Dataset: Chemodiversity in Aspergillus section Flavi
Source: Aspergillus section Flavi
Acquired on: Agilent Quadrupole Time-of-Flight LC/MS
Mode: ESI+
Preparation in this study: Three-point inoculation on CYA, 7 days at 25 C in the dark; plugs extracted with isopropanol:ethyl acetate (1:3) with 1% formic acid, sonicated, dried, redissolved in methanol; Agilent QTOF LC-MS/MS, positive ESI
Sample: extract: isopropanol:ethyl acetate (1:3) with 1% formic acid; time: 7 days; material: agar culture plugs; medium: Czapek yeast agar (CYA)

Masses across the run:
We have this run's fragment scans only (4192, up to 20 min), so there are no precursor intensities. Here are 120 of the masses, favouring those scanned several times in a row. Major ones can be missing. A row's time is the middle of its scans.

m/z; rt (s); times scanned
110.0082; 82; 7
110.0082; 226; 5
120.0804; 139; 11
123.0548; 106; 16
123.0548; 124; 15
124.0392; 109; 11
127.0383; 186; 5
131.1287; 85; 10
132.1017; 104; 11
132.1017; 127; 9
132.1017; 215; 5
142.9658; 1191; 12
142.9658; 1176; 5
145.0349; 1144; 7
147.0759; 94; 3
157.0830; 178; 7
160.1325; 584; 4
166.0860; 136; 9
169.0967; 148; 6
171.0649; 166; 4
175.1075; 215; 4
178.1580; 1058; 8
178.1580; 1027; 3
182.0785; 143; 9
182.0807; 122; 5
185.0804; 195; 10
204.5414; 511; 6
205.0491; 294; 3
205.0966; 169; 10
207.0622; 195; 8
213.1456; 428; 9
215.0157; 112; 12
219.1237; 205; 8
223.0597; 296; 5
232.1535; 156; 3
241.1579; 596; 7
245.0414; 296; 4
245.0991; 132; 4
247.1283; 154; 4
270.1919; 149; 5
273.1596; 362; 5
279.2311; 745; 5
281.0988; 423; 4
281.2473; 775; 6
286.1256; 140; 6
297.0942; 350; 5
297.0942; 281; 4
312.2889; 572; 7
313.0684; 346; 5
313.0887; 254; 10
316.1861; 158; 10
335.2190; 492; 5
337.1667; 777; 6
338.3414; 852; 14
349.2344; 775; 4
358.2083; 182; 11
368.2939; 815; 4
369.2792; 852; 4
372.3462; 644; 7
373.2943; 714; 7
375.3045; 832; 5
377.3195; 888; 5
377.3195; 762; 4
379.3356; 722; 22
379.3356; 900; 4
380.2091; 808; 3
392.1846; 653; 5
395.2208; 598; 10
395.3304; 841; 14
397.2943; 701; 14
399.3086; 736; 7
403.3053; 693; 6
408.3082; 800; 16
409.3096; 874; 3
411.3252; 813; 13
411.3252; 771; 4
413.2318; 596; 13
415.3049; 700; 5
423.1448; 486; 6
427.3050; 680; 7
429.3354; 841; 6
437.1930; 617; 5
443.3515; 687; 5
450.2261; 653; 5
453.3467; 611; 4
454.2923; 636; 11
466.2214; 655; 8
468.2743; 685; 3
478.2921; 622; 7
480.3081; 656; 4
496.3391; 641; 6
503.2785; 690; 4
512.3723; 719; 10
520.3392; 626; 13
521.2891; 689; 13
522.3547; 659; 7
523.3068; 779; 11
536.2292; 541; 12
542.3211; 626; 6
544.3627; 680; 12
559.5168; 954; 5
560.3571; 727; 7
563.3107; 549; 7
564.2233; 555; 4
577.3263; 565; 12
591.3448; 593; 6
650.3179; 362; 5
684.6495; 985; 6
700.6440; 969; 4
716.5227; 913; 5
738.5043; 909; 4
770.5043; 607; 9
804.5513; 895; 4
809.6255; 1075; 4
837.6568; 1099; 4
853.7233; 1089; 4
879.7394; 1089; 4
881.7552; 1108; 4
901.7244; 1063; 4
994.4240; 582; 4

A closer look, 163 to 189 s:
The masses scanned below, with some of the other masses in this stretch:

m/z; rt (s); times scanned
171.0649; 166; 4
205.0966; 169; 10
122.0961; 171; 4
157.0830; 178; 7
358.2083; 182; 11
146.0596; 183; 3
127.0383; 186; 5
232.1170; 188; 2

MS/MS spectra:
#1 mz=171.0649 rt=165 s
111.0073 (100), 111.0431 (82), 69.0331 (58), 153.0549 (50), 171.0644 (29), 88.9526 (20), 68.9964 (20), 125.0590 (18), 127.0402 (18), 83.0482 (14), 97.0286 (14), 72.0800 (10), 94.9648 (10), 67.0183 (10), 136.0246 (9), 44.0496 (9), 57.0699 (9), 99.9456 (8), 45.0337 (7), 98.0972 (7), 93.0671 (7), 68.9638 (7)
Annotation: Ion C8H11O4+, likely [M+H]+ of C8H10O4; structure open. (p = 0.97).
Fragment ions: 171.0644: C8H11O4+ precursor | 153.0549: C8H9O3+ (loss of H2O) | 125.0590: C7H9O2+ (loss of CH2O2) | 111.0431: C6H7O2+ (loss of C2H4O2) | 111.0073: C5H3O3+ (loss of C3H8O) | 97.0286: C5H5O2+ (loss of C3H6O2) | 83.0482: C5H7O+ (loss of C3H4O3) | 69.0331: C4H5O+ | 68.9964: C3HO2+ | 67.0183: C4H3O+ | 57.0699: C4H9+ | 45.0337: C2H5O+
Possible structures for C8H10O4 [M+H]+ (probability): 4-hydroxy-6-(2-hydroxypropyl)pyran-2-one, CC(O)Cc1cc(O)cc(=O)o1 (in silico): 17% | 3-acetyl-6-methyloxane-2,4-dione, CC(=O)C1C(=O)CC(C)OC1=O: 5% | other: 78%

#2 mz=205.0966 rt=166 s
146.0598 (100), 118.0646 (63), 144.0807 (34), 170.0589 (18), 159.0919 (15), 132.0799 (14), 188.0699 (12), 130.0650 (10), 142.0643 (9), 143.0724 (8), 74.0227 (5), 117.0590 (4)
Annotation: [M+H]+, C11H12N2O2, NC(Cc1c[nH]c2ccccc12)C(=O)O, Tryptophan [level 2].
Fragment ions: 188.0699: C11H10NO2+ (loss of NH3) | 170.0589: C11H8NO+ (loss of H2O + NH3) | 159.0919: C10H11N2+ tryptophan immonium | 146.0598: C9H8NO+ (loss of C2H5NO) | 144.0807: C10H10N+ (loss of CH3NO2) | 142.0643: C10H8N+ (loss of CH5NO2) | 132.0799: C9H10N+ (*Cc1c[nH]c2ccccc12) | 130.0650: C9H8N+ indolylmethyl (quinolinium) | 118.0646: C8H8N+ (*c1c[nH]c2ccccc12) | 74.0227: C2H4NO2+

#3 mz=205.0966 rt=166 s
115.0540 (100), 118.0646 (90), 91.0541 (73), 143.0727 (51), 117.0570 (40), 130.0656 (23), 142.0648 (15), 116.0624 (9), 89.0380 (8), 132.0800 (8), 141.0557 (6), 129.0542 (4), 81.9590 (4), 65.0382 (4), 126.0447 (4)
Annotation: Level 2: Tryptophan | C11H12N2O2 | [M+H]+ | NC(Cc1c[nH]c2ccccc12)C(=O)O.
Fragment ions: 143.0727: C10H9N+• | 142.0648: C10H8N+ (loss of CH5NO2) | 132.0800: C9H10N+ (*Cc1c[nH]c2ccccc12) | 130.0656: C9H8N+ indolylmethyl (quinolinium) | 118.0646: C8H8N+ (*c1c[nH]c2ccccc12) | 117.0570: C8H7N+• | 115.0540: C9H7+ (loss of C2H6N2O2) | 91.0541: C7H7+ | 89.0380: C7H5+ | 65.0382: C5H5+

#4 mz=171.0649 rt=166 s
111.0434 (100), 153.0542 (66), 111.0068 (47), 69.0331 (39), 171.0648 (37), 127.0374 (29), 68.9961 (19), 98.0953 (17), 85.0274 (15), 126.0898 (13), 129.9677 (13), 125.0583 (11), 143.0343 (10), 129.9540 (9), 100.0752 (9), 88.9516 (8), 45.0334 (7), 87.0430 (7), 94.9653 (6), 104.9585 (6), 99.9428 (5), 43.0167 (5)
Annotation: Ion C8H11O4+, likely [M+H]+ of C8H10O4; structure open. This scan alone may not settle the call. (p = 0.93).
Fragment ions: 171.0648: C8H11O4+ precursor | 153.0542: C8H9O3+ (loss of H2O) | 143.0343: C6H7O4+ (loss of C2H4) | 111.0434: C6H7O2+ (loss of C2H4O2) | 111.0068: C5H3O3+ (loss of C3H8O) | 87.0430: C4H7O2+ (loss of C4H4O2) | 85.0274: C4H5O2+ (loss of C4H6O2) | 69.0331: C4H5O+ | 68.9961: C3HO2+ | 45.0334: C2H5O+
Possible structures for C8H10O4 [M+H]+ (probability): 4-hydroxy-6-(2-hydroxypropyl)pyran-2-one, CC(O)Cc1cc(O)cc(=O)o1 (in silico): 12% | CC(=O)C1C(O)=CC(=O)OC1C (in silico): 3% | other: 85%

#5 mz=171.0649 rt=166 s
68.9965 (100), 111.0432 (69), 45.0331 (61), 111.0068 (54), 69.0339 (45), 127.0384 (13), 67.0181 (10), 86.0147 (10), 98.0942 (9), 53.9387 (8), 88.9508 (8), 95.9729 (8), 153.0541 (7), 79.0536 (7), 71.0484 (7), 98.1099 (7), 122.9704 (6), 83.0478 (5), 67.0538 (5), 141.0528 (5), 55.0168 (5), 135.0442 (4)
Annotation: Ion C8H11O4+, likely [M+H]+ of C8H10O4; structure open. (p = 0.96).
Fragment ions: 153.0541: C8H9O3+ (loss of H2O) | 135.0442: C8H7O2+ (loss of 2 H2O) | 127.0384: C6H7O3+ (loss of C2H4O) | 111.0432: C6H7O2+ (loss of C2H4O2) | 111.0068: C5H3O3+ (loss of C3H8O) | 79.0536: C6H7+ (loss of C2H4O4) | 71.0484: C4H7O+ | 69.0339: C4H5O+ | 68.9965: C3HO2+ | 67.0538: C5H7+ | 67.0181: C4H3O+ | 55.0168: C3H3O+ | 45.0331: C2H5O+
Possible structures for C8H10O4 [M+H]+ (probability): 4-hydroxy-6-(2-hydroxypropyl)pyran-2-one, CC(O)Cc1cc(O)cc(=O)o1 (in silico): 14% | CC(=O)C1C(O)=CC(=O)OC1C (in silico): 3% | other: 83%

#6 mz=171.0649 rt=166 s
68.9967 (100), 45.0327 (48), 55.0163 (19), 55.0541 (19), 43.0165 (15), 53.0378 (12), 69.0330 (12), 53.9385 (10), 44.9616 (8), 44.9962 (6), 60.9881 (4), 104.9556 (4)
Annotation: Ion C8H11O4+, likely [M+H]+ of C8H10O4; structure open. (p = 0.92).
Fragment ions: 69.0330: C4H5O+ | 68.9967: C3HO2+ | 55.0541: C4H7+ | 53.0378: C4H5+ | 45.0327: C2H5O+ | 44.9962: CHO2+

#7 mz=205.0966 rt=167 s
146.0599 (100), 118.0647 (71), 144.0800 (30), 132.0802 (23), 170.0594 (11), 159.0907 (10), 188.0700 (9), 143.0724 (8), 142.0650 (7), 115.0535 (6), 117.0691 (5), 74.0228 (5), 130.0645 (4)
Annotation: Level 2: Tryptophan | C11H12N2O2 | [M+H]+ | c12ccccc1c(CC(N)C(=O)O)c[nH]2.
Fragment ions: 188.0700: C11H10NO2+ (loss of NH3) | 170.0594: C11H8NO+ (loss of H2O + NH3) | 159.0907: C10H11N2+ tryptophan immonium | 146.0599: C9H8NO+ (loss of C2H5NO) | 144.0800: C10H10N+ (loss of CH3NO2) | 142.0650: C10H8N+ (loss of CH5NO2) | 132.0802: C9H10N+ (*Cc1c[nH]c2ccccc12) | 130.0645: C9H8N+ indolylmethyl (quinolinium) | 118.0647: C8H8N+ (*c1c[nH]c2ccccc12) | 117.0691: C9H9+ (loss of C2H4N2O2) | 115.0535: C9H7+ (loss of C2H6N2O2) | 74.0228: C2H4NO2+

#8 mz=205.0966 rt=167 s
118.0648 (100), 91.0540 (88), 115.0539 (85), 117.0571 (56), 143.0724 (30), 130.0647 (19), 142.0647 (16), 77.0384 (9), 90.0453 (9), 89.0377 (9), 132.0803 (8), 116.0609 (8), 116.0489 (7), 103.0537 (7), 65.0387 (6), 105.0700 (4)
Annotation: Tryptophan, C11H12N2O2, [M+H]+, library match (level 2). SMILES NC(Cc1c[nH]c2ccccc12)C(=O)O.
Fragment ions: 143.0724: C10H9N+• | 142.0647: C10H8N+ (loss of CH5NO2) | 132.0803: C9H10N+ (*Cc1c[nH]c2ccccc12) | 130.0647: C9H8N+ indolylmethyl (quinolinium) | 118.0648: C8H8N+ (*c1c[nH]c2ccccc12) | 117.0571: C8H7N+• | 115.0539: C9H7+ (loss of C2H6N2O2) | 105.0700: C8H9+ | 103.0537: C8H7+ | 91.0540: C7H7+ | 89.0377: C7H5+ | 77.0384: C6H5+ phenyl | 65.0387: C5H5+

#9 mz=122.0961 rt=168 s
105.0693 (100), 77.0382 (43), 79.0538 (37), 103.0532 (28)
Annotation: The ion is best explained as C8H12N+.
Fragment ions: 105.0693: C8H9+ (loss of NH3) | 79.0538: C6H7+ (loss of C2H5N) | 77.0382: C6H5+ (loss of C2H7N)

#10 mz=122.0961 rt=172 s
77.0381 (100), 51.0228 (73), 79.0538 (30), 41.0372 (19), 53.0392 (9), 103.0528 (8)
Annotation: Ion formula C8H12N+; adduct and structure open. (p = 0.99).
Fragment ions: 79.0538: C6H7+ (loss of C2H5N) | 77.0381: C6H5+ (loss of C2H7N) | 53.0392: C4H5+ (loss of C4H7N) | 51.0228: C4H3+ (loss of C4H9N)

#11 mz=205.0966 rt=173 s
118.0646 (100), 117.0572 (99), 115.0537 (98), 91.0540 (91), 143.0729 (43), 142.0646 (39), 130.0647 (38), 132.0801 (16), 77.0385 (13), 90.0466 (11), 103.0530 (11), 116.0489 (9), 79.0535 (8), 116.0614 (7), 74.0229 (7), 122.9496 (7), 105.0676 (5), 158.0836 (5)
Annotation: Ion C11H13N2O2+, likely [M+H]+ of C11H12N2O2; structure open. (p = 0.96).
Fragment ions: 143.0729: C10H9N+• | 142.0646: C10H8N+ (loss of CH5NO2) | 132.0801: C9H10N+ (loss of C2H3NO2) | 130.0647: C9H8N+ (loss of C2H5NO2) | 118.0646: C8H8N+ (loss of C3H5NO2) | 117.0572: C8H7N+• | 116.0489: C8H6N+ (loss of C3H7NO2) | 115.0537: C9H7+ (loss of C2H6N2O2) | 103.0530: C8H7+ | 91.0540: C7H7+ | 90.0466: C7H6+• | 79.0535: C6H7+ | 77.0385: C6H5+ | 74.0229: C2H4NO2+

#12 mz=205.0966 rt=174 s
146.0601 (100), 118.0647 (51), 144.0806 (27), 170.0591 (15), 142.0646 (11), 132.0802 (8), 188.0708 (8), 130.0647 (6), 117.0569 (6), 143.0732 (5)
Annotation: [M+H]+ of Tryptophan (C11H12N2O2); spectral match. NC(Cc1c[nH]c2ccccc12)C(=O)O.
Fragment ions: 188.0708: C11H10NO2+ (loss of NH3) | 170.0591: C11H8NO+ (loss of H2O + NH3) | 146.0601: C9H8NO+ (loss of C2H5NO) | 144.0806: C10H10N+ (loss of CH3NO2) | 142.0646: C10H8N+ (loss of CH5NO2) | 132.0802: C9H10N+ (*Cc1c[nH]c2ccccc12) | 130.0647: C9H8N+ indolylmethyl (quinolinium) | 118.0647: C8H8N+ (*c1c[nH]c2ccccc12)

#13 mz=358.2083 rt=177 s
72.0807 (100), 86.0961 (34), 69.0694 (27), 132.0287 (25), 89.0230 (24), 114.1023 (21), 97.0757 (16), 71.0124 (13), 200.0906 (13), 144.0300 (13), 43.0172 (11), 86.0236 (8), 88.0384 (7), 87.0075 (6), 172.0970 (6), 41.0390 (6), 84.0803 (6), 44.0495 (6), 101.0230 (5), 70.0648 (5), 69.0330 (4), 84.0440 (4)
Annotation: Level 2: 3-[[(2S)-1-(4-carbamimidamidobutylamino)-4-methyl-1-oxopentan-2-yl]carbamoyl]oxirane-2-carboxylic acid | C15H27N5O5 | [M+H]+ | CC(C)CC(NC(=O)C1OC1C(=O)O)C(=O)NCCCCN=C(N)N A positional isomer or stereoisomer could give the same spectrum.
Fragment ions: 200.0906: C9H14NO4+ | 172.0970: C8H14NO3+ | 132.0287: C4H6NO4+ | 114.1023: C5H12N3+ | 101.0230: C4H5O3+ | 97.0757: C5H9N2+ | 89.0230: C3H5O3+ | 88.0384: C3H6NO2+ | 87.0075: C3H3O3+ | 86.0961: C5H12N+ | 86.0236: C3H4NO2+ | 84.0803: C5H10N+ | 84.0440: C4H6NO+ | 72.0807: C4H10N+ | 71.0124: C3H3O2+ | 70.0648: C4H8N+ | 69.0694: C5H9+ | 44.0495: C2H6N+ | 43.0172: C2H3O+ | 41.0390: C3H5+

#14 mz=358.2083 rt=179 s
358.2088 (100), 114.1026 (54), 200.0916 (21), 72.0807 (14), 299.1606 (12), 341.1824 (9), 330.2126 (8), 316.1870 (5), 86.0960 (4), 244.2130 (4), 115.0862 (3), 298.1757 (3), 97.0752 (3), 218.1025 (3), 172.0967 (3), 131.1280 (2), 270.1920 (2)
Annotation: Neutral formula C15H27N5O5 ([M+H]+); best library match 3-[[(2S)-1-(4-carbamimidamidobutylamino)-4-methyl-1-oxopentan-2-yl]carbamoyl]oxirane-2-carboxylic acid, SMILES NC(N)=NCCCCNC(=O)C(CC(C)C)NC(=O)C1OC1C(=O)O. Isomers are not excluded.
Fragment ions: 358.2088: C15H28N5O5+ precursor | 341.1824: C15H25N4O5+ (loss of NH3) | 330.2126: C14H28N5O4+ (loss of CO) | 316.1870: C14H26N3O5+ (loss of CH2N2) | 299.1606: C14H23N2O5+ (loss of CH5N3) | 298.1757: C14H24N3O4+ (loss of CH4N2O) | 244.2130: C11H26N5O+ | 218.1025: C9H16NO5+ | 200.0916: C9H14NO4+ | 131.1280: C5H15N4+ | 115.0862: C5H11N2O+ | 114.1026: C5H12N3+ | 97.0752: C5H9N2+ | 86.0960: C5H12N+ | 72.0807: C4H10N+

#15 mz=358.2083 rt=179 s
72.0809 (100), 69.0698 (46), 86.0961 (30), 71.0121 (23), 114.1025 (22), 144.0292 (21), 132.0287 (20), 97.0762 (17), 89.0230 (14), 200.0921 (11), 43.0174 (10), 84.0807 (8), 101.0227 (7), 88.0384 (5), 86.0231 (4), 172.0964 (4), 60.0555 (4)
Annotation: Putatively 3-[[(2S)-1-(4-carbamimidamidobutylamino)-4-methyl-1-oxopentan-2-yl]carbamoyl]oxirane-2-carboxylic acid (C15H27N5O5, [M+H]+): CC(C)CC(NC(=O)C1OC1C(=O)O)C(=O)NCCCCN=C(N)N Stereochemistry is not determined.
Fragment ions: 200.0921: C9H14NO4+ | 172.0964: C8H14NO3+ | 132.0287: C4H6NO4+ | 114.1025: C5H12N3+ | 101.0227: C4H5O3+ | 97.0762: C5H9N2+ | 89.0230: C3H5O3+ | 88.0384: C3H6NO2+ | 86.0961: C5H12N+ | 86.0231: C3H4NO2+ | 84.0807: C5H10N+ | 72.0809: C4H10N+ | 71.0121: C3H3O2+ | 69.0698: C5H9+ | 43.0174: C2H3O+

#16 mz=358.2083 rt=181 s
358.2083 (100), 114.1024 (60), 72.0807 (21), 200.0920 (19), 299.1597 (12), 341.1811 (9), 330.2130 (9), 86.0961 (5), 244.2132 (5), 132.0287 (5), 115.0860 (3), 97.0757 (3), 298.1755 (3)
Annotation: Level 2: 3-[[(2S)-1-(4-carbamimidamidobutylamino)-4-methyl-1-oxopentan-2-yl]carbamoyl]oxirane-2-carboxylic acid | C15H27N5O5 | [M+H]+ | CC(C)CC(NC(=O)C1OC1C(=O)O)C(=O)NCCCCN=C(N)N No standard was run, so an isomer is possible.
Fragment ions: 358.2083: C15H28N5O5+ precursor | 341.1811: C15H25N4O5+ (loss of NH3) | 330.2130: C14H28N5O4+ (loss of CO) | 299.1597: C14H23N2O5+ (loss of CH5N3) | 298.1755: C14H24N3O4+ (loss of CH4N2O) | 244.2132: C11H26N5O+ | 200.0920: C9H14NO4+ | 115.0860: C5H11N2O+ | 114.1024: C5H12N3+ | 97.0757: C5H9N2+ | 86.0961: C5H12N+ | 72.0807: C4H10N+

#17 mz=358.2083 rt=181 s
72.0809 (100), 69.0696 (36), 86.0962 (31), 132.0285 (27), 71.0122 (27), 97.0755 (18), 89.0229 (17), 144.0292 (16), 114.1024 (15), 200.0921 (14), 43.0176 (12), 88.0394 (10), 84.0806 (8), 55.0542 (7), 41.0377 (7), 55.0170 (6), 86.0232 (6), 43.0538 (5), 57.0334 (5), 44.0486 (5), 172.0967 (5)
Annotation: [M+H]+ of 3-[[(2S)-1-(4-carbamimidamidobutylamino)-4-methyl-1-oxopentan-2-yl]carbamoyl]oxirane-2-carboxylic acid (C15H27N5O5); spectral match. CC(C)CC(NC(=O)C1OC1C(=O)O)C(=O)NCCCCN=C(N)N A positional isomer or stereoisomer could give the same spectrum.
Fragment ions: 200.0921: C9H14NO4+ | 172.0967: C8H14NO3+ | 132.0285: C4H6NO4+ | 114.1024: C5H12N3+ | 97.0755: C5H9N2+ | 89.0229: C3H5O3+ | 88.0394: C3H6NO2+ | 86.0962: C5H12N+ | 86.0232: C3H4NO2+ | 84.0806: C5H10N+ | 72.0809: C4H10N+ | 71.0122: C3H3O2+ | 69.0696: C5H9+ | 57.0334: C3H5O+ | 55.0542: C4H7+ | 55.0170: C3H3O+ | 44.0486: C2H6N+ | 43.0176: C2H3O+ | 41.0377: C3H5+

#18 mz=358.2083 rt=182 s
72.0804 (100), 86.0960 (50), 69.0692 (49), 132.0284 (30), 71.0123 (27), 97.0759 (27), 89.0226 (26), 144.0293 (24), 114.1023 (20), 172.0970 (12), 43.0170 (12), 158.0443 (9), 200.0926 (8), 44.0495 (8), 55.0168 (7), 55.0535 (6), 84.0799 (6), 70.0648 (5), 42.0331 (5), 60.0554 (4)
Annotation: Level 2: 3-[[(2S)-1-(4-carbamimidamidobutylamino)-4-methyl-1-oxopentan-2-yl]carbamoyl]oxirane-2-carboxylic acid | C15H27N5O5 | [M+H]+ | CC(C)CC(NC(=O)C1OC1C(=O)O)C(=O)NCCCCN=C(N)N Stereochemistry is not determined.
Fragment ions: 172.0970: C8H14NO3+ | 158.0443: C6H8NO4+ | 132.0284: C4H6NO4+ | 114.1023: C5H12N3+ | 97.0759: C5H9N2+ | 89.0226: C3H5O3+ | 86.0960: C5H12N+ | 84.0799: C5H10N+ | 72.0804: C4H10N+ | 71.0123: C3H3O2+ | 70.0648: C4H8N+ | 69.0692: C5H9+ | 55.0535: C4H7+ | 44.0495: C2H6N+ | 43.0170: C2H3O+ | 42.0331: C2H4N+

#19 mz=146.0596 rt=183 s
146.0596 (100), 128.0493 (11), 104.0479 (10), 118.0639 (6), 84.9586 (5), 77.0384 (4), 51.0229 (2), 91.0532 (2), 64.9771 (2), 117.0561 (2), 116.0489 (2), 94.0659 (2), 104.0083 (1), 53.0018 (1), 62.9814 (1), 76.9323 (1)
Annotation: Ion formula C9H8NO+; adduct and structure open. (p = 1.00).
Fragment ions: 146.0596: C9H8NO+ precursor | 128.0493: C9H6N+ (loss of H2O) | 118.0639: C8H8N+ (loss of CO) | 117.0561: C8H7N+• | 116.0489: C8H6N+ (loss of CH2O) | 91.0532: C7H7+ (loss of C2HNO) | 77.0384: C6H5+ (loss of C3H3NO) | 53.0018: C3HO+ (loss of C6H7N) | 51.0229: C4H3+ (loss of C5H5NO)

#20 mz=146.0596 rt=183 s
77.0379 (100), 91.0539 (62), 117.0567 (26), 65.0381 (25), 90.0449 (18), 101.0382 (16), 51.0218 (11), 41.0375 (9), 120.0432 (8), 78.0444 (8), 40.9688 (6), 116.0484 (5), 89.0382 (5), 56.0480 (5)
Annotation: Ion formula C9H8NO+; adduct and structure open. (p = 1.00).
Fragment ions: 120.0432: C7H6NO+ (loss of C2H2) | 117.0567: C8H7N+• | 116.0484: C8H6N+ (loss of CH2O) | 101.0382: C8H5+ (loss of CH3NO) | 91.0539: C7H7+ (loss of C2HNO) | 89.0382: C7H5+ (loss of C2H3NO) | 77.0379: C6H5+ (loss of C3H3NO) | 65.0381: C5H5+ (loss of C4H3NO)

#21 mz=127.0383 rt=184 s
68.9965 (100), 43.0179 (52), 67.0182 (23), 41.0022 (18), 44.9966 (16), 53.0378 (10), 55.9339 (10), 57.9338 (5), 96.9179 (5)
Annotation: Ion formula C6H7O3+; adduct and structure open. (p = 0.99).
Fragment ions: 68.9965: C3HO2+ (loss of C3H6O) | 67.0182: C4H3O+ (loss of C2H4O2) | 53.0378: C4H5+ (loss of C2H2O3) | 44.9966: CHO2+ (loss of C5H6O) | 43.0179: C2H3O+ (loss of C4H4O2) | 41.0022: C2HO+ (loss of C4H6O2)

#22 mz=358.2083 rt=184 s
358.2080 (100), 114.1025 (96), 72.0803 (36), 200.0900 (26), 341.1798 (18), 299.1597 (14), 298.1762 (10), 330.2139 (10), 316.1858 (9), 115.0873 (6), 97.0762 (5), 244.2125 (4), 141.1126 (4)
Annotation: [M+H]+ of 3-[[(2S)-1-(4-carbamimidamidobutylamino)-4-methyl-1-oxopentan-2-yl]carbamoyl]oxirane-2-carboxylic acid (C15H27N5O5); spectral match. CC(C)CC(NC(=O)C1OC1C(=O)O)C(=O)NCCCCN=C(N)N Stereochemistry is not determined.
Fragment ions: 358.2080: C15H28N5O5+ precursor | 341.1798: C15H25N4O5+ (loss of NH3) | 330.2139: C14H28N5O4+ (loss of CO) | 316.1858: C14H26N3O5+ (loss of CH2N2) | 299.1597: C14H23N2O5+ (loss of CH5N3) | 298.1762: C14H24N3O4+ (loss of CH4N2O) | 244.2125: C11H26N5O+ | 200.0900: C7H12N4O3+• | 115.0873: C5H11N2O+ | 114.1025: C5H12N3+ | 97.0762: C5H9N2+ | 72.0803: C4H10N+

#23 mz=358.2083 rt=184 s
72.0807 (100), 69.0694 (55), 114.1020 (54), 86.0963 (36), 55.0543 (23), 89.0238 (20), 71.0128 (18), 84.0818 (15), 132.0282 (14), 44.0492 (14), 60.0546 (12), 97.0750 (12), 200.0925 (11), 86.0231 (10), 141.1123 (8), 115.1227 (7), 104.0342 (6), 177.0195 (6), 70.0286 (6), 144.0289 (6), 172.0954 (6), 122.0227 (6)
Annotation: 3-[[(2S)-1-(4-carbamimidamidobutylamino)-4-methyl-1-oxopentan-2-yl]carbamoyl]oxirane-2-carboxylic acid, C15H27N5O5, [M+H]+, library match (level 2). SMILES CC(C)CC(NC(=O)C1OC1C(=O)O)C(=O)NCCCCN=C(N)N Regioisomers cannot be ruled out by MS2.
Fragment ions: 144.0289: C5H6NO4+ | 132.0282: C4H6NO4+ | 122.0227: C6H4NO2+ | 114.1020: C5H12N3+ | 104.0342: C3H6NO3+ | 97.0750: C5H9N2+ | 89.0238: C3H5O3+ | 86.0963: C5H12N+ | 86.0231: C3H4NO2+ | 72.0807: C4H10N+ | 71.0128: C3H3O2+ | 70.0286: C3H4NO+ | 69.0694: C5H9+ | 55.0543: C4H7+ | 44.0492: C2H6N+

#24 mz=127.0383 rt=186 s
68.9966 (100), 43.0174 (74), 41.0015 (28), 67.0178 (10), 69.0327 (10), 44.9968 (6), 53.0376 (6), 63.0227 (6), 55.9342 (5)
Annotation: Ion formula C6H7O3+; adduct and structure open. (p = 0.99).
Fragment ions: 69.0327: C4H5O+ (loss of C2H2O2) | 68.9966: C3HO2+ (loss of C3H6O) | 67.0178: C4H3O+ (loss of C2H4O2) | 63.0227: C5H3+ (loss of CH2O2 + H2O) | 53.0376: C4H5+ (loss of C2H2O3) | 44.9968: CHO2+ (loss of C5H6O) | 43.0174: C2H3O+ (loss of C4H4O2) | 41.0015: C2HO+ (loss of C4H6O2)

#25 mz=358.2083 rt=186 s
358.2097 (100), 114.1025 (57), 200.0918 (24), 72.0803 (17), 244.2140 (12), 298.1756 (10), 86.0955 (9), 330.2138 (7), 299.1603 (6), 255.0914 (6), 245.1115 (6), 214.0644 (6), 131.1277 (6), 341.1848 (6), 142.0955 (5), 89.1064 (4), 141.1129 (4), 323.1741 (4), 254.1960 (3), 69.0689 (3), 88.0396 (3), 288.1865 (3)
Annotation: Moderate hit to 3-[[(2S)-1-(4-carbamimidamidobutylamino)-4-methyl-1-oxopentan-2-yl]carbamoyl]oxirane-2-carboxylic acid, CC(C)CC(NC(=O)C1OC1C(=O)O)C(=O)NCCCCN=C(N)N; C15H27N5O5 as [M+H]+. The formula is firmer than the structure.
Fragment ions: 358.2097: C15H28N5O5+ precursor | 330.2138: C14H28N5O4+ (loss of CO) | 299.1603: C14H23N2O5+ (loss of CH5N3) | 298.1756: C14H24N3O4+ (loss of CH4N2O) | 200.0918: C9H14NO4+ | 114.1025: C5H12N3+ | 86.0955: C5H12N+ | 72.0803: C4H10N+

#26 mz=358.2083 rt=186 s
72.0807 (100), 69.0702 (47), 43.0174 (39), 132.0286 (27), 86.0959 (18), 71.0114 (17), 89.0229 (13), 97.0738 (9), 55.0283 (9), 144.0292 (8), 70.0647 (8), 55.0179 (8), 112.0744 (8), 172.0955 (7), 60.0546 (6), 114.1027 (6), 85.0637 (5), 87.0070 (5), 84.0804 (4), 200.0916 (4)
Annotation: C15H27N5O5, seen as [M+H]+. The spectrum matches 3-[[(2S)-1-(4-carbamimidamidobutylamino)-4-methyl-1-oxopentan-2-yl]carbamoyl]oxirane-2-carboxylic acid, CC(C)CC(NC(=O)C1OC1C(=O)O)C(=O)NCCCCN=C(N)N (MSI level 2). Regioisomers cannot be ruled out by MS2.
Fragment ions: 200.0916: C9H14NO4+ | 172.0955: C8H14NO3+ | 132.0286: C4H6NO4+ | 114.1027: C5H12N3+ | 89.0229: C3H5O3+ | 87.0070: C3H3O3+ | 86.0959: C5H12N+ | 84.0804: C5H10N+ | 72.0807: C4H10N+ | 70.0647: C4H8N+ | 69.0702: C5H9+ | 55.0283: C2H3N2+ | 55.0179: C3H3O+ | 43.0174: C2H3O+

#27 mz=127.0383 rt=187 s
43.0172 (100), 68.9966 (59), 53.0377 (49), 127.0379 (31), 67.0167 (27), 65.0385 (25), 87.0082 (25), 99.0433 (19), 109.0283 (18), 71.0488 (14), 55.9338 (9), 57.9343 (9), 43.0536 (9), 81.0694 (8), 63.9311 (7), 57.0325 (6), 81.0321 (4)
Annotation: Ion formula C6H7O3+; adduct and structure open. (p = 0.99).
Fragment ions: 127.0379: C6H7O3+ precursor | 109.0283: C6H5O2+ (loss of H2O) | 99.0433: C5H7O2+ (loss of CO) | 87.0082: C3H3O3+ (loss of C3H4) | 71.0488: C4H7O+ (loss of C2O2) | 68.9966: C3HO2+ (loss of C3H6O) | 67.0167: C4H3O+ (loss of C2H4O2) | 65.0385: C5H5+ (loss of CH2O3) | 57.0325: C3H5O+ (loss of C3H2O2) | 53.0377: C4H5+ (loss of C2H2O3) | 43.0536: C3H7+ (loss of C3O3) | 43.0172: C2H3O+ (loss of C4H4O2)

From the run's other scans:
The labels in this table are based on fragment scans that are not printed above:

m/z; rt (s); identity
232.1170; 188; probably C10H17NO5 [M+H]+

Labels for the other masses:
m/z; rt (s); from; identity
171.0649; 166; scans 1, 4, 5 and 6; probably C8H10O4 [M+H]+
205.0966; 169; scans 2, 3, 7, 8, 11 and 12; putatively Tryptophan, C11H12N2O2 [M+H]+
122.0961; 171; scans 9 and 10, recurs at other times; C8H12N+ (perhaps background, or a peak's tail)
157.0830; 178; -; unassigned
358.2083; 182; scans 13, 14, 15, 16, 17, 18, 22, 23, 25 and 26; putatively 3-[[(2S)-1-(4-carbamimidamidobutylamino)-4-methyl-1-oxopentan-2-yl]carbamoyl]oxirane-2-carboxylic acid or an isomer, C15H27N5O5 [M+H]+, usually a lab contaminant
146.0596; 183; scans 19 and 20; C9H8NO+
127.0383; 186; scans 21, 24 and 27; C6H7O3+